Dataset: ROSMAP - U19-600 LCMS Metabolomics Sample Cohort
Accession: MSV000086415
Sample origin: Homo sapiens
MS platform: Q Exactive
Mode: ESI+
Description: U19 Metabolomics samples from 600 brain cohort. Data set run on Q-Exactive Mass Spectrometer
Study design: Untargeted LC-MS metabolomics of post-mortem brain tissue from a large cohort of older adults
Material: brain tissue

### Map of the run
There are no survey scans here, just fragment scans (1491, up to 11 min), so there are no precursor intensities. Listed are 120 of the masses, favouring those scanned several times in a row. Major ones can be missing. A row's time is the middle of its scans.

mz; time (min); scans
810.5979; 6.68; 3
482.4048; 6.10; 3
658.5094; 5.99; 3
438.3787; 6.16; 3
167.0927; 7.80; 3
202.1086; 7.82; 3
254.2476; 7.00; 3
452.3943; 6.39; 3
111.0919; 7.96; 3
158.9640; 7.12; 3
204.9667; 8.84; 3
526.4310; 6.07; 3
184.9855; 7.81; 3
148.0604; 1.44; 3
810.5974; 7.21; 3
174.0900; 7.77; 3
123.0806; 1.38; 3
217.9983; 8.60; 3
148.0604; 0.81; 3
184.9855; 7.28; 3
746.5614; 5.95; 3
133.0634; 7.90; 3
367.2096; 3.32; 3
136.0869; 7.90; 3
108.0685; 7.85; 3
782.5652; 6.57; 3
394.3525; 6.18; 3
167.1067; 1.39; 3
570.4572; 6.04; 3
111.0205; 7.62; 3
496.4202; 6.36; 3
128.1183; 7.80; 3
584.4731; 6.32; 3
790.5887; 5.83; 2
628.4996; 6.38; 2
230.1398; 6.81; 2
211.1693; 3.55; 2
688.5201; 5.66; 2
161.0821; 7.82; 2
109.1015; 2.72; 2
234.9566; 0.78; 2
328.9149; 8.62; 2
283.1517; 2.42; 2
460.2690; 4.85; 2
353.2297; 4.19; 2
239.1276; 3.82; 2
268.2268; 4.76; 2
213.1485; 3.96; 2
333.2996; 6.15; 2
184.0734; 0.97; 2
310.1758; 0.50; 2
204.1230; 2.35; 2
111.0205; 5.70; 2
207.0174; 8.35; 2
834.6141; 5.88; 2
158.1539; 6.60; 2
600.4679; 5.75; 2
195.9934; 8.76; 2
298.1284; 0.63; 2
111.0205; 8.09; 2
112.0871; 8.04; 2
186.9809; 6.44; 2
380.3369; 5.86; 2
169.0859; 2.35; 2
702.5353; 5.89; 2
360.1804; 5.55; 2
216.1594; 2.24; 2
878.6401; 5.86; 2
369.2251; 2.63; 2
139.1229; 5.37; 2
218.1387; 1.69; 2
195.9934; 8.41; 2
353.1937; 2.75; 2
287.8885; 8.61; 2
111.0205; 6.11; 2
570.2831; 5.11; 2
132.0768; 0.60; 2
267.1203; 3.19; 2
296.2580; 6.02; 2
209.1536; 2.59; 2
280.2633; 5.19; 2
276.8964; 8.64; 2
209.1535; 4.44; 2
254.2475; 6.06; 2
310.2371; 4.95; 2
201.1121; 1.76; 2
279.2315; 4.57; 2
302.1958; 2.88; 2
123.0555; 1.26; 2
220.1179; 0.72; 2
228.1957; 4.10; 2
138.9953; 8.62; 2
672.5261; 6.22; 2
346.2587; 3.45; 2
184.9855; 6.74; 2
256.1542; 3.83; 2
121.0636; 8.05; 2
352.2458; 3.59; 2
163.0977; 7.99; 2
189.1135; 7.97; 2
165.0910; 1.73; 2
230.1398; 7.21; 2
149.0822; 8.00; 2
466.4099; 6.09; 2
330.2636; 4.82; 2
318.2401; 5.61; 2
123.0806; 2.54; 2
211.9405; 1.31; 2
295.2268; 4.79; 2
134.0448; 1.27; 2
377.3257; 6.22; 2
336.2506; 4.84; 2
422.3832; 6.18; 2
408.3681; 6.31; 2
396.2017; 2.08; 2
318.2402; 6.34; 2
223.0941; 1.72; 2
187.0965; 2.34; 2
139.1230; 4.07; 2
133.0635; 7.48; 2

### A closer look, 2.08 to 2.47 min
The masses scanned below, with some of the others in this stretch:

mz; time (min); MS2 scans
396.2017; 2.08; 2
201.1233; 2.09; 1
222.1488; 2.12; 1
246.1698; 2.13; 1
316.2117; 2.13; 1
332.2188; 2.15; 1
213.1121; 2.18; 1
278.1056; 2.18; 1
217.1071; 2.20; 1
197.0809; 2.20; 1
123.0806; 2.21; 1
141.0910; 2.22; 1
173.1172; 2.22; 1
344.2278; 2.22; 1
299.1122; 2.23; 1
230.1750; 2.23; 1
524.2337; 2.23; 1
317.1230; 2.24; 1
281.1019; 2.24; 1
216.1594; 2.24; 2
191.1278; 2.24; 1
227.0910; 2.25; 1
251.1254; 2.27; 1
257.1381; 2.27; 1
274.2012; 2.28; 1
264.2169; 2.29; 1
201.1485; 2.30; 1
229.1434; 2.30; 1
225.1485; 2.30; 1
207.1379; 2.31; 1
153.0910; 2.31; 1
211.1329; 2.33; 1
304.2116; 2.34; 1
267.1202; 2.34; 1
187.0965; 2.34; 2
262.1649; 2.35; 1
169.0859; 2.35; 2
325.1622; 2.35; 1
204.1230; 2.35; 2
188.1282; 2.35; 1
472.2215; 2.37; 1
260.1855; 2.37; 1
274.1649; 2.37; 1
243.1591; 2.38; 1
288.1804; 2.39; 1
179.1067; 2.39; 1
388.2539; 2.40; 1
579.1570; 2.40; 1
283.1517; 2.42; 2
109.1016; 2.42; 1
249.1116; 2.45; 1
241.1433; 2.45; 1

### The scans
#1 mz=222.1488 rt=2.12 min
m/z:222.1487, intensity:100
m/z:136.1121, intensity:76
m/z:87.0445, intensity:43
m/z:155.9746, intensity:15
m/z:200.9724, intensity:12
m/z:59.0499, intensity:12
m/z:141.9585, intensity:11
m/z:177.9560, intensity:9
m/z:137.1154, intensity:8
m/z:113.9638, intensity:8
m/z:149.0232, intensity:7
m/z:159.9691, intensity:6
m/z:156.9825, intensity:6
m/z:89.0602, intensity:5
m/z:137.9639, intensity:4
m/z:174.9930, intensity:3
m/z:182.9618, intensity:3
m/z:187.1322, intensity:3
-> Ion formula C13H20NO2+; adduct and structure open. (p = 0.91).
Fragment ions:
  222.1487 precursor
  136.1121 C9H14N+ (loss of C4H6O2)
  87.0445 C4H7O2+ (loss of C9H13N)
  59.0499 C3H7O+ (loss of C10H13NO)

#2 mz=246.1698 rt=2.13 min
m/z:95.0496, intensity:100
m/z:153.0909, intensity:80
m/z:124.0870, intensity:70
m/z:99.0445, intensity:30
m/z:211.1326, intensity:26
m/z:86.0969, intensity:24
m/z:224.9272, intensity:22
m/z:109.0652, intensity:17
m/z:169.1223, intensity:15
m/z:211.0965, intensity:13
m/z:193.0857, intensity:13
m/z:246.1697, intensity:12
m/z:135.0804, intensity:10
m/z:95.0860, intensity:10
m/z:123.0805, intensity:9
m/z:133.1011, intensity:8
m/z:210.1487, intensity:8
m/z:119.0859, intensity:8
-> Ion formula C12H24NO4+; adduct and structure open. (p = 1.00).
Fragment ions:
  246.1697 precursor
  211.1326 C12H19O3+ (loss of H2O + NH3)
  210.1487 C12H20NO2+ (loss of 2 H2O)
  169.1223 C10H17O2+ (loss of C2H7NO2)
  153.0909 C9H13O2+
  135.0804 C9H11O+
  133.1011 C10H13+
  123.0805 C8H11O+
  119.0859 C9H11+
  109.0652 C7H9O+
  99.0445 C5H7O2+ (loss of C7H17NO2)
  95.0860 C7H11+ (loss of C5H13NO4)
  95.0496 C6H7O+

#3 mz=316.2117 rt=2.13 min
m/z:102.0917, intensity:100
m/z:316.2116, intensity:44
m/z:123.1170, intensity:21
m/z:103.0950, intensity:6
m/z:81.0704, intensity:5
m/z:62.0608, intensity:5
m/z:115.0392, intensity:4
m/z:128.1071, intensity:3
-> Likely formula C16H29NO5 ([M+H]+, ion C16H30NO5+). (p = 0.91). Class: Fatty Acyls.
Chance of each structure for C16H29NO5 [M+H]+:
  COC(=O)CCC(=O)OCCN1C(C)(C)CC(O)CC1(C)C (0.11)
  CC1(C)CC(OC(=O)CCCC(=O)O)CC(C)(C)N1CCO (in silico) (0.03)
  COC(=O)CCC(=O)OC1CC(C)(C)N(CCO)C(C)(C)C1 (in silico) (0.03)
  something else (0.83)
Fragment ions:
  316.2116 precursor
  123.1170 C9H15+ (loss of C7H15NO5)
  115.0392 C5H7O3+
  102.0917 C5H12NO+
  81.0704 C6H9+
  62.0608 C2H8NO+

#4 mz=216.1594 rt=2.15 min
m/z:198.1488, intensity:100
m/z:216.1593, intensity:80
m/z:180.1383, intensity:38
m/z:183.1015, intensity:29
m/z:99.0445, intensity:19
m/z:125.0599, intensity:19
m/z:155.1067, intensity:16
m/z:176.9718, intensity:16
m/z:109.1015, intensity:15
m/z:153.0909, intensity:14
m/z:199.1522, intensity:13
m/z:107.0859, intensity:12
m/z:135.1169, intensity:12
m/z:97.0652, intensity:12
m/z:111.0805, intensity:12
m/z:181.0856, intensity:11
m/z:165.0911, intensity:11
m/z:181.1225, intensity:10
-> Likely formula C11H21NO3 ([M+H]+, ion C11H22NO3+). (p = 0.73).
Fragment ions:
  216.1593 precursor
  198.1488 C11H20NO2+ (loss of H2O)
  181.1225 C11H17O2+ (loss of H2O + NH3)
  180.1383 C11H18NO+ (loss of 2 H2O)
  155.1067 C9H15O2+ (loss of C2H7NO)
  153.0909 C9H13O2+
  135.1169 C10H15+
  111.0805 C7H11O+ (loss of C4H11NO2)
  109.1015 C8H13+ (loss of C3H9NO3)
  107.0859 C8H11+
  99.0445 C5H7O2+ (loss of C6H15NO)
  97.0652 C6H9O+ (loss of C5H13NO2)

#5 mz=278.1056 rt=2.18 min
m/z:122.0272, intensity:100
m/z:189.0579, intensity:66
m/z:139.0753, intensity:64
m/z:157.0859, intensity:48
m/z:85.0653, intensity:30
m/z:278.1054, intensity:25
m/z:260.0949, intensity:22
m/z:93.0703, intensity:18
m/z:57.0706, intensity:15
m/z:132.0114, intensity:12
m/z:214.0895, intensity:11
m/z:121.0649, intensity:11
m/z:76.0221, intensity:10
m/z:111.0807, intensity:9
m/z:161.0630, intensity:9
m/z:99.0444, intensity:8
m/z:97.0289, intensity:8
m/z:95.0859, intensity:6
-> Likely formula C11H19NO5S ([M+H]+, ion C11H20NO5S+). (p = 0.98). Class: Carboxylic acids and derivatives.
Fragment ions:
  278.1054 precursor
  260.0949 C11H18NO4S+ (loss of H2O)
  214.0895 C10H16NO2S+ (loss of CH2O2 + H2O)
  189.0579 C8H13O3S+ (loss of C3H7NO2)
  161.0630 C7H13O2S+ (loss of C4H7NO3)
  157.0859 C8H13O3+ (loss of C3H7NO2S)
  139.0753 C8H11O2+ (loss of C3H9NO3S)
  132.0114 C4H6NO2S+ (loss of C7H14O3)
  122.0272 C3H8NO2S+ (loss of C8H12O3)
  121.0649 C8H9O+
  111.0807 C7H11O+ (loss of C4H9NO4S)
  99.0444 C5H7O2+ (loss of C6H13NO3S)
  97.0289 C5H5O2+ (loss of C6H15NO3S)
  95.0859 C7H11+ (loss of C4H9NO5S)
  93.0703 C7H9+ (loss of C4H11NO5S)
  85.0653 C5H9O+ (loss of C6H11NO4S)
  76.0221 C2H6NS+
  57.0706 C4H9+

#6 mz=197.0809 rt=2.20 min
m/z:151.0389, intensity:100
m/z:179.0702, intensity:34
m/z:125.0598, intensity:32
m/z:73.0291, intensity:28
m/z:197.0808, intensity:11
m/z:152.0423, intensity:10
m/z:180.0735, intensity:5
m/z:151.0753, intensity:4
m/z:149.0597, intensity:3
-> Ion formula C10H13O4+; adduct and structure open. (p = 1.00).
Fragment ions:
  197.0808 precursor
  179.0702 C10H11O3+ (loss of H2O)
  151.0389 C8H7O3+ (loss of C2H6O)
  125.0598 C7H9O2+ (loss of C3H4O2)
  73.0291 C3H5O2+ (loss of C7H8O2)

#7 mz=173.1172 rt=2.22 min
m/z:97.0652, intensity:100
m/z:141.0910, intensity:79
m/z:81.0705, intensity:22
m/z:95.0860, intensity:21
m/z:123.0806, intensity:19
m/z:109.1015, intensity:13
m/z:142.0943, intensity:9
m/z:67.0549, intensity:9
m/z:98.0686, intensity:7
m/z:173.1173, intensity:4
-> Ion formula C9H17O3+; adduct and structure open. (p = 1.00).
Fragment ions:
  173.1173 precursor
  141.0910 C8H13O2+ (loss of CH4O)
  123.0806 C8H11O+
  109.1015 C8H13+ (loss of CH2O2 + H2O)
  97.0652 C6H9O+ (loss of C3H8O2)
  95.0860 C7H11+ (loss of C2H6O3)
  81.0705 C6H9+ (loss of C3H8O3)
  67.0549 C5H7+ (loss of C4H10O3)

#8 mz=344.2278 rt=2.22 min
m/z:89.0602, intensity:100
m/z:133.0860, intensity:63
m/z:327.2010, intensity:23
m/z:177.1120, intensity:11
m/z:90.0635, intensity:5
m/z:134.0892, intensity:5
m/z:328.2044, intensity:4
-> heptaethylene glycol, OCCOCCOCCOCCOCCOCCOCCO; C14H30O8, [M+NH4]+. No standard was run. (p = 0.96). Class: Organooxygen compounds.
Chance of each structure for C14H30O8 [M+NH4]+:
  heptaethylene glycol, OCCOCCOCCOCCOCCOCCOCCO (0.96)
  something else (0.04)
Fragment ions:
  177.1120 C8H17O4+ from *CCOCCOCCOCCO
  133.0860 C6H13O3+ from *CCOCCOCCO
  89.0602 C4H9O2+ from *CCOCCO

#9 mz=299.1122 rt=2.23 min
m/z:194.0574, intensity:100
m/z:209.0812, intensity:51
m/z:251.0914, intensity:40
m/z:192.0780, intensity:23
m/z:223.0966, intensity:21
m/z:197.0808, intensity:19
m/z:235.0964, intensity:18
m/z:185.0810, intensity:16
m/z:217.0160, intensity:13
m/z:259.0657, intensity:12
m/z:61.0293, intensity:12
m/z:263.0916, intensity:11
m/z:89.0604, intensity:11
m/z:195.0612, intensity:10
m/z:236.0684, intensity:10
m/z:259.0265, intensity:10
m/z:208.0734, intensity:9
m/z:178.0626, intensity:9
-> Likely formula C14H18O7 ([M+H]+, ion C14H19O7+). (p = 0.79).
Fragment ions:
  263.0916 C14H15O5+ (loss of 2 H2O)
  251.0914 C13H15O5+ (loss of CH4O2)
  235.0964 C13H15O4+ (loss of CH2O2 + H2O)
  223.0966 C12H15O4+ (loss of C2H4O3)
  209.0812 C11H13O4+ (loss of C3H6O3)
  197.0808 C10H13O4+ (loss of C4H6O3)
  194.0574 C10H10O4+•
  192.0780 C11H12O3+•
  185.0810 C9H13O4+ (loss of C5H6O3)
  89.0604 C4H9O2+
  61.0293 C2H5O2+

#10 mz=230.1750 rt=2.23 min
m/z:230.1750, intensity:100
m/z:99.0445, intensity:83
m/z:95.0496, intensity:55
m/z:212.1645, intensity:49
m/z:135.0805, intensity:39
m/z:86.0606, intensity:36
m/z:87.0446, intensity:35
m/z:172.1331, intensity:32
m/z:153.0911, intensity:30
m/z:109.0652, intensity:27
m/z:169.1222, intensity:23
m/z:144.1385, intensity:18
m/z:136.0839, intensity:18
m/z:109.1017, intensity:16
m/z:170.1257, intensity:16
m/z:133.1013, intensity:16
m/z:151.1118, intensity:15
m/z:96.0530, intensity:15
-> Ion formula C12H24NO3+; adduct and structure open. (p = 0.95).
Fragment ions:
  230.1750 precursor
  212.1645 C12H22NO2+ (loss of H2O)
  172.1331 C9H18NO2+ (loss of C3H6O)
  169.1222 C10H17O2+ (loss of C2H7NO)
  153.0911 C9H13O2+
  151.1118 C10H15O+
  144.1385 C8H18NO+ (loss of C4H6O2)
  135.0805 C9H11O+
  133.1013 C10H13+
  109.1017 C8H13+ (loss of C4H11NO3)
  109.0652 C7H9O+
  99.0445 C5H7O2+ (loss of C7H17NO)
  95.0496 C6H7O+
  87.0446 C4H7O2+ (loss of C8H17NO)
  86.0606 C4H8NO+ (loss of C8H16O2)

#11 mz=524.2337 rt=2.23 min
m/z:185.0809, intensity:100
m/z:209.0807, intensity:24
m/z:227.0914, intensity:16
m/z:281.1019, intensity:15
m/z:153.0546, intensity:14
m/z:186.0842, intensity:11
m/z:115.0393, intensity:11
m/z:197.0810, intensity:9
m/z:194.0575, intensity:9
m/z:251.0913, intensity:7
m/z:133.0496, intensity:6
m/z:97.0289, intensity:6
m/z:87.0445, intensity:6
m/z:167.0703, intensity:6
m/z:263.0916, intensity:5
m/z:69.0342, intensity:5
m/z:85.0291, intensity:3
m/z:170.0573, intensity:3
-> Likely formula C22H34O13 ([M+NH4]+, ion C22H38NO13+). (p = 0.97).
Fragment ions:
  281.1019 C14H17O6+
  263.0916 C14H15O5+
  251.0913 C13H15O5+
  227.0914 C11H15O5+
  209.0807 C11H13O4+
  197.0810 C10H13O4+
  185.0809 C9H13O4+
  167.0703 C9H11O3+
  153.0546 C8H9O3+
  133.0496 C5H9O4+
  115.0393 C5H7O3+
  97.0289 C5H5O2+
  87.0445 C4H7O2+
  69.0342 C4H5O+

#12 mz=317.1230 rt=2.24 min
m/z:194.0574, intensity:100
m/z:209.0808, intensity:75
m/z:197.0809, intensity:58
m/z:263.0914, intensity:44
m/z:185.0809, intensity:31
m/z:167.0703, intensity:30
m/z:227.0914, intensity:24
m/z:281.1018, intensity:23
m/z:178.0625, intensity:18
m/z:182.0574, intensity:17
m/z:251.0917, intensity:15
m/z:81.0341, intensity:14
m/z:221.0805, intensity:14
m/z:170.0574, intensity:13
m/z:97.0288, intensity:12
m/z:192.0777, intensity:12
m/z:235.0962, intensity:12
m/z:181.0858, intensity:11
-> Likely formula C14H20O8 ([M+H]+, ion C14H21O8+). (p = 0.96).
Fragment ions:
  281.1018 C14H17O6+ (loss of 2 H2O)
  263.0914 C14H15O5+ (loss of 3 H2O)
  251.0917 C13H15O5+
  235.0962 C13H15O4+
  227.0914 C11H15O5+ (loss of C3H6O3)
  221.0805 C12H13O4+
  209.0808 C11H13O4+ (loss of C3H8O4)
  197.0809 C10H13O4+ (loss of C4H8O4)
  194.0574 C10H10O4+•
  192.0777 C11H12O3+•
  185.0809 C9H13O4+ (loss of C5H8O4)
  182.0574 C9H10O4+•
  181.0858 C10H13O3+ (loss of C4H8O5)
  178.0625 C10H10O3+•
  170.0574 C8H10O4+•
  167.0703 C9H11O3+ (loss of C5H10O5)
  97.0288 C5H5O2+
  81.0341 C5H5O+

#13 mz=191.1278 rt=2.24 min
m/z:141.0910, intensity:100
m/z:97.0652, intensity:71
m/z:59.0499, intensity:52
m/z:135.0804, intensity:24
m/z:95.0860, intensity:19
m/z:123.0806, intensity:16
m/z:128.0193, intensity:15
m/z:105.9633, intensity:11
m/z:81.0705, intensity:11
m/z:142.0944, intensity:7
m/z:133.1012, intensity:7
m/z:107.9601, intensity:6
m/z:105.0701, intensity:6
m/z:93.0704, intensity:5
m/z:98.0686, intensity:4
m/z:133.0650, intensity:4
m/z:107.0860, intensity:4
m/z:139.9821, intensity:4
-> Likely formula C9H18O4 ([M+H]+, ion C9H19O4+). (p = 0.94).
Chance of each structure for C9H18O4 [M+H]+:
  2-(methoxymethyl)-4,6-dimethyloxane-3,5-diol, COCC1OC(C)C(O)C(C)C1O (0.04)
  methyl (6S)-6,8-dihydroxyoctanoate, COC(=O)CCCCC(O)CCO (0.04)
  2-(methoxymethyl)-5,6-dimethyloxane-3,4-diol, COCC1OC(C)C(C)C(O)C1O (0.04)
  something else (0.88)
Fragment ions:
  141.0910 C8H13O2+
  123.0806 C8H11O+
  105.0701 C8H9+
  97.0652 C6H9O+
  95.0860 C7H11+
  93.0704 C7H9+
  81.0705 C6H9+
  59.0499 C3H7O+ (loss of C6H12O3)

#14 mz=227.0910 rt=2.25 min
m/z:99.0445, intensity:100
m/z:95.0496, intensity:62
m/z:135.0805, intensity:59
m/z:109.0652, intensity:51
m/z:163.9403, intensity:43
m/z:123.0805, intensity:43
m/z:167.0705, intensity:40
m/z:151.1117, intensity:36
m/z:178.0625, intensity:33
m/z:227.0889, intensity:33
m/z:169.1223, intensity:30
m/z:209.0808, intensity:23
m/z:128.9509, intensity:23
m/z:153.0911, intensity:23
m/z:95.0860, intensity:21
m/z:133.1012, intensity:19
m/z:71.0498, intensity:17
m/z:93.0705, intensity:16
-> Best ion formula, uncertain: C11H15O5+. (p = 0.87).
Fragment ions:
  209.0808 C11H13O4+ (loss of H2O)
  178.0625 C10H10O3+•
  167.0705 C9H11O3+ (loss of C2H4O2)
  153.0911 C9H13O2+ (loss of C2H2O3)
  135.0805 C9H11O+ (loss of C2H4O4)
  123.0805 C8H11O+ (loss of C3H4O4)
  109.0652 C7H9O+ (loss of C4H6O4)
  99.0445 C5H7O2+ (loss of C6H8O3)
  95.0860 C7H11+ (loss of C4H4O5)
  95.0496 C6H7O+ (loss of C5H8O4)
  93.0705 C7H9+ (loss of C4H6O5)
  71.0498 C4H7O+ (loss of C7H8O4)

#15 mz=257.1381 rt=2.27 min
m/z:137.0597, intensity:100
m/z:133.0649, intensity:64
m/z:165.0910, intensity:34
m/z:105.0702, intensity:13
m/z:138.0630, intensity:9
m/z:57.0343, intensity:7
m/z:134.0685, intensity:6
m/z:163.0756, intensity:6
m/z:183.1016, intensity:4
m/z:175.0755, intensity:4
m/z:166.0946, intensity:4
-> Likely formula C13H20O5 ([M+H]+, ion C13H21O5+). (p = 0.97).
Chance of each structure for C13H20O5 [M+H]+:
  2-[4-(3-Hydroxypropyl)-2-methoxyphenoxy]-1,3-propanediol, COc1cc(CCCO)ccc1OC(CO)CO (0.18)
  something else (0.82)
Fragment ions:
  183.1016 C10H15O3+ (loss of C3H6O2)
  175.0755 C11H11O2+
  165.0910 C10H13O2+ (loss of C3H8O3)
  163.0756 C10H11O2+
  137.0597 C8H9O2+ (loss of C5H12O3)
  133.0649 C9H9O+
  105.0702 C8H9+ (loss of C5H12O5)
  57.0343 C3H5O+

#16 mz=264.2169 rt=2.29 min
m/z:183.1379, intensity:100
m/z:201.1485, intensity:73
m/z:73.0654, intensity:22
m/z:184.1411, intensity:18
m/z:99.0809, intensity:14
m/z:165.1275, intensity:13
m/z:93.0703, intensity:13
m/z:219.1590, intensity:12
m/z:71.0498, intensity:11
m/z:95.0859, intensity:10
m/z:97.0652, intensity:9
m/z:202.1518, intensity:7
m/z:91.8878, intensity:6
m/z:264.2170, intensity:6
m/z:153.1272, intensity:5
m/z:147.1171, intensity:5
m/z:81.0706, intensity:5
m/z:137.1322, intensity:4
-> Ion formula C13H30NO4+; adduct and structure open. (p = 0.91).
Fragment ions:
  264.2170 precursor
  219.1590 C11H23O4+ (loss of C2H7N)
  201.1485 C11H21O3+
  183.1379 C11H19O2+
  165.1275 C11H17O+
  153.1272 C10H17O+
  147.1171 C11H15+
  137.1322 C10H17+
  99.0809 C6H11O+
  97.0652 C6H9O+
  95.0859 C7H11+
  93.0703 C7H9+
  81.0706 C6H9+
  73.0654 C4H9O+ (loss of C9H21NO3)
  71.0498 C4H7O+

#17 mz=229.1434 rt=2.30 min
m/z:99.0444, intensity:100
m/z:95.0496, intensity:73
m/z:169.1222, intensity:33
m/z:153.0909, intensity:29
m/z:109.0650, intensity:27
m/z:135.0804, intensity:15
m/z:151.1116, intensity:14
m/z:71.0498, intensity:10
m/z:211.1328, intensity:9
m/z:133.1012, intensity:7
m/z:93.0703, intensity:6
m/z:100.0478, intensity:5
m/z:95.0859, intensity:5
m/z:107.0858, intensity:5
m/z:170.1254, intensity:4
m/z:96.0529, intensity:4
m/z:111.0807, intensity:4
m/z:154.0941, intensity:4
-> Likely formula C12H20O4 ([M+H]+, ion C12H21O4+). (p = 0.96).
Fragment ions:
  211.1328 C12H19O3+ (loss of H2O)
  169.1222 C10H17O2+ (loss of C2H4O2)
  153.0909 C9H13O2+ (loss of C3H8O2)
  151.1116 C10H15O+ (loss of C2H6O3)
  135.0804 C9H11O+
  133.1012 C10H13+
  111.0807 C7H11O+ (loss of C5H10O3)
  109.0650 C7H9O+ (loss of C5H12O3)
  107.0858 C8H11+ (loss of C4H10O4)
  99.0444 C5H7O2+ (loss of C7H14O2)
  95.0859 C7H11+ (loss of C5H10O4)
  95.0496 C6H7O+ (loss of C6H14O3)
  93.0703 C7H9+ (loss of C5H12O4)
  71.0498 C4H7O+ (loss of C8H14O3)

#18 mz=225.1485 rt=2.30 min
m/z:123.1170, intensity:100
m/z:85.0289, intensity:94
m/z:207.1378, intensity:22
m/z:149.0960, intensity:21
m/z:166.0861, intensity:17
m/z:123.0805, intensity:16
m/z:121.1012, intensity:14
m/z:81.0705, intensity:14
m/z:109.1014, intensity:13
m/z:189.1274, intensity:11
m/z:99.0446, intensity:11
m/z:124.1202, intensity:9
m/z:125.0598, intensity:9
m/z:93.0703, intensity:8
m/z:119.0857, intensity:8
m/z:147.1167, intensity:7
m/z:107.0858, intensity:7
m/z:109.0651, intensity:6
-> Ion formula C13H21O3+; adduct and structure open. (p = 1.00).
Fragment ions:
  207.1378 C13H19O2+ (loss of H2O)
  189.1274 C13H17O+ (loss of 2 H2O)
  149.0960 C10H13O+ (loss of C3H8O2)
  147.1167 C11H15+ (loss of C2H6O3)
  125.0598 C7H9O2+ (loss of C6H12O)
  123.1170 C9H15+ (loss of C4H6O3)
  123.0805 C8H11O+ (loss of C5H10O2)
  121.1012 C9H13+ (loss of C4H8O3)
  119.0857 C9H11+ (loss of C4H10O3)
  109.1014 C8H13+ (loss of C5H8O3)
  109.0651 C7H9O+ (loss of C6H12O2)
  107.0858 C8H11+ (loss of C5H10O3)
  99.0446 C5H7O2+ (loss of C8H14O)
  93.0703 C7H9+ (loss of C6H12O3)
  85.0289 C4H5O2+ (loss of C9H16O)
  81.0705 C6H9+ (loss of C7H12O3)

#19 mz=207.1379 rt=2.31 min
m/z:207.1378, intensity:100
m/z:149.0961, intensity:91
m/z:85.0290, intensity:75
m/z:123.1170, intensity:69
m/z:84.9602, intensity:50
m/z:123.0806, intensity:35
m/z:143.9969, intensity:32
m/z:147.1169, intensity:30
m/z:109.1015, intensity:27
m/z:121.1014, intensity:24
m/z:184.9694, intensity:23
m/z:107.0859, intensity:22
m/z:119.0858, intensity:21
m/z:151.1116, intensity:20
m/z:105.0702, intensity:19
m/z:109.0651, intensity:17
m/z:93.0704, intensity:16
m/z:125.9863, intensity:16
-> Ion formula C13H19O2+; adduct and structure open. (p = 1.00).
Fragment ions:
  207.1378 precursor
  151.1116 C10H15O+ (loss of C3H4O)
  149.0961 C10H13O+ (loss of C3H6O)
  147.1169 C11H15+ (loss of C2H4O2)
  123.1170 C9H15+ (loss of C4H4O2)
  123.0806 C8H11O+ (loss of C5H8O)
  121.1014 C9H13+ (loss of C4H6O2)
  119.0858 C9H11+ (loss of C4H8O2)
  109.1015 C8H13+ (loss of C5H6O2)
  109.0651 C7H9O+ (loss of C6H10O)
  107.0859 C8H11+ (loss of C5H8O2)
  105.0702 C8H9+ (loss of C5H10O2)
  93.0704 C7H9+ (loss of C6H10O2)
  85.0290 C4H5O2+ (loss of C9H14)

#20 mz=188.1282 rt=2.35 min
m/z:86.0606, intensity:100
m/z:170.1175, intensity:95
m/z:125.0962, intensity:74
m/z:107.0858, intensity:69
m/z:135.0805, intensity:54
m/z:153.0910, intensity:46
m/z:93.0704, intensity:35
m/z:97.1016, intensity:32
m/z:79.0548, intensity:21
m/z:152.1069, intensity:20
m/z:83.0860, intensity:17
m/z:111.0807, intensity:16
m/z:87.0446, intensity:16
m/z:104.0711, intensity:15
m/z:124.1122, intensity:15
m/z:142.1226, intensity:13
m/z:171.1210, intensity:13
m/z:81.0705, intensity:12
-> Likely formula C9H17NO3 ([M+H]+, ion C9H18NO3+). (p = 0.94). Class: Fatty Acyls.
Chance of each structure for C9H17NO3 [M+H]+:
  9-amino-9-oxononanoic acid, NC(=O)CCCCCCCC(=O)O (0.52)
  8-amino-7-oxononanoic acid, CC(N)C(=O)CCCCCC(=O)O (0.07)
  8-amino-2-methyl-8-oxooctanoic acid, CC(CCCCCC(N)=O)C(=O)O (0.05)
  something else (0.36)
Fragment ions:
  170.1175 C9H16NO2+ (loss of H2O)
  153.0910 C9H13O2+ (loss of H2O + NH3)
  152.1069 C9H14NO+ (loss of 2 H2O)
  142.1226 C8H16NO+ (loss of CH2O2)
  135.0805 C9H11O+ (loss of 2 H2O + NH3)
  125.0962 C8H13O+ (loss of CH5NO2)
  124.1122 C8H14N+ (loss of CH2O2 + H2O)
  111.0807 C7H11O+ (loss of C2H7NO2)
  107.0858 C8H11+
  104.0711 C4H10NO2+ (loss of C5H8O)
  97.1016 C7H13+ (loss of C2H5NO3)
  93.0704 C7H9+
  87.0446 C4H7O2+ (loss of C5H11NO)
  86.0606 C4H8NO+ (loss of C5H10O2)
  83.0860 C6H11+ (loss of C3H7NO3)
  81.0705 C6H9+ (loss of C3H9NO3)
  79.0548 C6H7+

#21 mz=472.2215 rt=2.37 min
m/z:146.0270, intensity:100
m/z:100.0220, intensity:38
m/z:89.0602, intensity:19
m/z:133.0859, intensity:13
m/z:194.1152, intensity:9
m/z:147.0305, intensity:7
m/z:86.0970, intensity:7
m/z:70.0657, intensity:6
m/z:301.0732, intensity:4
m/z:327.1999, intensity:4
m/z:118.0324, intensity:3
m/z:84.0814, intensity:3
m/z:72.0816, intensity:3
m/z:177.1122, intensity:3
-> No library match. No formula scored well. Fragments with one fitting formula: 133.0859 C6H13O3+, 89.0602 C4H9O2+, 86.0970 C5H12N+, 70.0657 C4H8N+. Commonly read as 89.0602 (polyethylene glycol unit), though other structures fit.

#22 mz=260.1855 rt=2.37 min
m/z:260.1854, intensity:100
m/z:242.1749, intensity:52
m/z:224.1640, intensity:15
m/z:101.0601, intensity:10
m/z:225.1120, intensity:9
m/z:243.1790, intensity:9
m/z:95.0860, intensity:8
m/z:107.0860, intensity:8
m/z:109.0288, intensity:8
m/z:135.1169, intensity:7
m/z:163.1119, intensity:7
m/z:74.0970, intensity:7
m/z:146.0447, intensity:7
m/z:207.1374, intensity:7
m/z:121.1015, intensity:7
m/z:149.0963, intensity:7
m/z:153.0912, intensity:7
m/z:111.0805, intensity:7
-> Ion formula C13H26NO4+; adduct and structure open. (p = 0.99).
Fragment ions:
  260.1854 precursor
  242.1749 C13H24NO3+ (loss of H2O)
  163.1119 C11H15O+
  149.0963 C10H13O+
  146.0447 C5H8NO4+ (loss of C8H18)
  135.1169 C10H15+
  121.1015 C9H13+
  111.0805 C7H11O+ (loss of C6H15NO3)
  109.0288 C6H5O2+
  107.0860 C8H11+
  101.0601 C5H9O2+ (loss of C8H17NO2)
  95.0860 C7H11+ (loss of C6H15NO4)
  74.0970 C4H12N+ (loss of C9H14O4)

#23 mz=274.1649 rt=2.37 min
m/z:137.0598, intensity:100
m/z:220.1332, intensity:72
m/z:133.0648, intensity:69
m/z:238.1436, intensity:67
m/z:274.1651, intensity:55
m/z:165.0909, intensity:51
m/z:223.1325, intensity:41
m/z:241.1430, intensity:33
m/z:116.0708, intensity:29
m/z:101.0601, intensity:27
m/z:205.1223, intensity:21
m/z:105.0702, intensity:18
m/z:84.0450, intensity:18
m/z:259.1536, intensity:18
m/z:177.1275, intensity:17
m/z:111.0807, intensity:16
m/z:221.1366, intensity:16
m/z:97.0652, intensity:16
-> Best ion formula, uncertain: C13H24NO5+. (p = 0.68).
Fragment ions:
  274.1651 precursor
  238.1436 C13H20NO3+ (loss of 2 H2O)
  220.1332 C13H18NO2+ (loss of 3 H2O)
  177.1275 C12H17O+
  165.0909 C10H13O2+
  137.0598 C8H9O2+
  133.0648 C9H9O+
  116.0708 C5H10NO2+ (loss of C8H14O3)
  111.0807 C7H11O+ (loss of C6H13NO4)
  105.0702 C8H9+
  101.0601 C5H9O2+ (loss of C8H15NO3)
  97.0652 C6H9O+ (loss of C7H15NO4)
  84.0450 C4H6NO+ (loss of C9H18O4)

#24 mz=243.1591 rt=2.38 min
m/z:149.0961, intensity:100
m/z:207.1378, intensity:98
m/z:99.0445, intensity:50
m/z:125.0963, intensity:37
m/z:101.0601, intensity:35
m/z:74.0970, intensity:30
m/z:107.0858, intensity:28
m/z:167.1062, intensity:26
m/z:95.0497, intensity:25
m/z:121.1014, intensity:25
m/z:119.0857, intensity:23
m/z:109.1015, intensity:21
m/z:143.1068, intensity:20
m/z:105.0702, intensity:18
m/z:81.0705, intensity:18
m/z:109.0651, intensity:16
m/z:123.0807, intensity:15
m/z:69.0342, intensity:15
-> Likely formula C13H22O4 ([M+H]+, ion C13H23O4+). (p = 0.91).
Fragment ions:
  207.1378 C13H19O2+ (loss of 2 H2O)
  167.1062 C10H15O2+ (loss of C3H8O2)
  149.0961 C10H13O+
  143.1068 C8H15O2+ (loss of C5H8O2)
  125.0963 C8H13O+ (loss of C5H10O3)
  123.0807 C8H11O+ (loss of C5H12O3)
  121.1014 C9H13+ (loss of C4H10O4)
  119.0857 C9H11+
  109.1015 C8H13+ (loss of C5H10O4)
  109.0651 C7H9O+ (loss of C6H14O3)
  107.0858 C8H11+ (loss of C5H12O4)
  105.0702 C8H9+
  101.0601 C5H9O2+ (loss of C8H14O2)
  99.0445 C5H7O2+ (loss of C8H16O2)
  95.0497 C6H7O+ (loss of C7H16O3)
  81.0705 C6H9+ (loss of C7H14O4)
  69.0342 C4H5O+ (loss of C9H18O3)

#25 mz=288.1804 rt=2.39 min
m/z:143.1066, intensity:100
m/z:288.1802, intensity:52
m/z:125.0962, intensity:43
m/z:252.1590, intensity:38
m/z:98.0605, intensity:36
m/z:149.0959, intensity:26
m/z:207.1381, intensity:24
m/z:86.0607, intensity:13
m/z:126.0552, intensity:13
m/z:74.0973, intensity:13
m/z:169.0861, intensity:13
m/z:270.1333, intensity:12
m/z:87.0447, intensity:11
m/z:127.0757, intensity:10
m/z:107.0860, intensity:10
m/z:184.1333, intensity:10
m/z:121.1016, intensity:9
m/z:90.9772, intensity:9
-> Likely formula C14H25NO5 ([M+H]+, ion C14H26NO5+). (p = 0.75).
Fragment ions:
  288.1802 precursor
  207.1381 C13H19O2+
  184.1333 C10H18NO2+ (loss of C4H8O3)
  169.0861 C9H13O3+ (loss of C5H13NO2)
  149.0959 C10H13O+
  143.1066 C8H15O2+ (loss of C6H11NO3)
  127.0757 C7H11O2+ (loss of C7H15NO3)
  126.0552 C6H8NO2+ (loss of C8H18O3)
  125.0962 C8H13O+ (loss of C6H13NO4)
  121.1016 C9H13+ (loss of C5H13NO5)
  107.0860 C8H11+ (loss of C6H15NO5)
  98.0605 C5H8NO+ (loss of C9H18O4)
  87.0447 C4H7O2+
  86.0607 C4H8NO+
  74.0973 C4H12N+

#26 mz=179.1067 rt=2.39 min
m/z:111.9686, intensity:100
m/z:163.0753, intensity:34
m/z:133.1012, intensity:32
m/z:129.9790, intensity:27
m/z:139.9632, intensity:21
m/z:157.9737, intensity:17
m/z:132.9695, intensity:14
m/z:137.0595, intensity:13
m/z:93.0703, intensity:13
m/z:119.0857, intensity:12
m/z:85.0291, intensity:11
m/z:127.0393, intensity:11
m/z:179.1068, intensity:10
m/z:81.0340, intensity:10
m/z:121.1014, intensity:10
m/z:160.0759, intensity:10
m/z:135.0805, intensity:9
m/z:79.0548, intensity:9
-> Likely formula C11H14O2 ([M+H]+, ion C11H15O2+). Much of the strong signal is not assigned to this ion.

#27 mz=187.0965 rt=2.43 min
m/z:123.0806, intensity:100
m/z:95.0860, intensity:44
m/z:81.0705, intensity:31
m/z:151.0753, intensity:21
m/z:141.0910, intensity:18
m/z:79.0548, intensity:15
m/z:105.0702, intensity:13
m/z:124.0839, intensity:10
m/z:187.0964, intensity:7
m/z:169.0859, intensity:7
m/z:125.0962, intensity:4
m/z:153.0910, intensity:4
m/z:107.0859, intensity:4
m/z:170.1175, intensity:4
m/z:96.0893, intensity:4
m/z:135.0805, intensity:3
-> Ion formula C9H15O4+; adduct and structure open. (p = 1.00).
Fragment ions:
  187.0964 precursor
  169.0859 C9H13O3+ (loss of H2O)
  151.0753 C9H11O2+ (loss of 2 H2O)
  141.0910 C8H13O2+ (loss of CH2O2)
  125.0962 C8H13O+ (loss of CH2O3)
  123.0806 C8H11O+ (loss of CH2O2 + H2O)
  105.0702 C8H9+
  95.0860 C7H11+ (loss of C2H4O4)
  81.0705 C6H9+ (loss of C3H6O4)
  79.0548 C6H7+ (loss of C3H8O4)

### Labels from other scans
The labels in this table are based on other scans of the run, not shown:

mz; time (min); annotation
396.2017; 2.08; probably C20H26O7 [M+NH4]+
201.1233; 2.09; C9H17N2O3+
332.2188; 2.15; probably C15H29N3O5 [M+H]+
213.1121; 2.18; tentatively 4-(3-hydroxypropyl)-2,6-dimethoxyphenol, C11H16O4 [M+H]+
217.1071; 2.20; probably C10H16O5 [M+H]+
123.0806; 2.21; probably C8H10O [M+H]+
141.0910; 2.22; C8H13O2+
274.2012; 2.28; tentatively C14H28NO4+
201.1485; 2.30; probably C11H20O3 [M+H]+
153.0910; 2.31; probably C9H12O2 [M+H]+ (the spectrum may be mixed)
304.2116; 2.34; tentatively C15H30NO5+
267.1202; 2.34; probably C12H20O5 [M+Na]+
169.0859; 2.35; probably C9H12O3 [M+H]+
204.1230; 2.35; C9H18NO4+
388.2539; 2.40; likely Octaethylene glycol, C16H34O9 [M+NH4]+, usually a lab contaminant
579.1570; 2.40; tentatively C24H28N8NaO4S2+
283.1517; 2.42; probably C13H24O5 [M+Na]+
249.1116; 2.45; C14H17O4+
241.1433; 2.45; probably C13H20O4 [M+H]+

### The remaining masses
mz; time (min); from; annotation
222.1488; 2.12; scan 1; C13H20NO2+
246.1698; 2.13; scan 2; C12H24NO4+
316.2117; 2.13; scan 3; probably C16H29NO5 [M+H]+
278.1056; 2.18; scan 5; probably C11H19NO5S [M+H]+
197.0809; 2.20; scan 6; C10H13O4+
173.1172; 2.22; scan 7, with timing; probably [M+H-H2O]+ of the molecule that gives 191.1278 (C9H18O4)
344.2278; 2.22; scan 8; heptaethylene glycol, C14H30O8 [M+NH4]+, usually a lab contaminant
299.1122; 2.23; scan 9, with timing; probably [M+H-H2O]+ of the molecule that gives 317.1230 (C14H20O8)
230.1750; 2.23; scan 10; C12H24NO3+
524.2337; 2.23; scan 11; probably C22H34O13 [M+NH4]+
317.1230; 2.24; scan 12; probably C14H20O8 [M+H]+
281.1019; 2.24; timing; probably [M+H-2H2O]+ of the molecule that gives 317.1230 (C14H20O8)
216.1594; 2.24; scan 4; probably C11H21NO3 [M+H]+
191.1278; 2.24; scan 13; probably C9H18O4 [M+H]+
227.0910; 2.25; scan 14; tentatively C11H15O5+
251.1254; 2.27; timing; probably [M+Na]+ of the molecule that gives 229.1434 (C12H20O4)
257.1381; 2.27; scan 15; probably C13H20O5 [M+H]+
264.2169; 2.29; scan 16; C13H30NO4+
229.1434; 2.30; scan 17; probably C12H20O4 [M+H]+
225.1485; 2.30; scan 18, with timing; probably [M+H-H2O]+ of the molecule that gives 243.1591 (C13H22O4)
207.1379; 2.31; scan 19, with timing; probably [M+H-2H2O]+ of the molecule that gives 243.1591 (C13H22O4)
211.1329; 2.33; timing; probably [M+H-H2O]+ of the molecule that gives 229.1434 (C12H20O4)
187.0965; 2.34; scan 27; C9H15O4+
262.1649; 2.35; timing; probably [M+NH4]+ of the molecule that gives 267.1202 (C12H20O5)
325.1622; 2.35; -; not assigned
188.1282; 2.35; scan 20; probably C9H17NO3 [M+H]+
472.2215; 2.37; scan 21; not assigned
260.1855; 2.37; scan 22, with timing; probably [M+NH4]+ of the molecule that gives 243.1591 (C13H22O4)
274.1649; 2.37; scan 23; tentatively C13H24NO5+
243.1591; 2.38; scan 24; probably C13H22O4 [M+H]+
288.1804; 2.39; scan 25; probably C14H25NO5 [M+H]+
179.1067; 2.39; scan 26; probably C11H14O2 [M+H]+ (the spectrum may be mixed)
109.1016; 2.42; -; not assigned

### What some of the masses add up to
- At 2.24 min, 3 masses probably come from one molecule, C14H20O8: 317.1230 [M+H]+, 299.1122 [M+H-H2O]+ and 281.1019 [M+H-2H2O]+.
- At 2.24 min, 2 masses probably come from one molecule, C9H18O4: 191.1278 [M+H]+ and 173.1172 [M+H-H2O]+.
- At 2.30 min, 3 masses probably come from one molecule, C12H20O4: 229.1434 [M+H]+, 251.1254 [M+Na]+ and 211.1329 [M+H-H2O]+.
- At 2.34 min, 2 masses probably come from one molecule, C12H20O5: 267.1202 [M+Na]+ and 262.1649 [M+NH4]+.
- At 2.38 min, 4 masses probably come from one molecule, C13H22O4: 243.1591 [M+H]+, 260.1855 [M+NH4]+, 225.1485 [M+H-H2O]+ and 207.1379 [M+H-2H2O]+.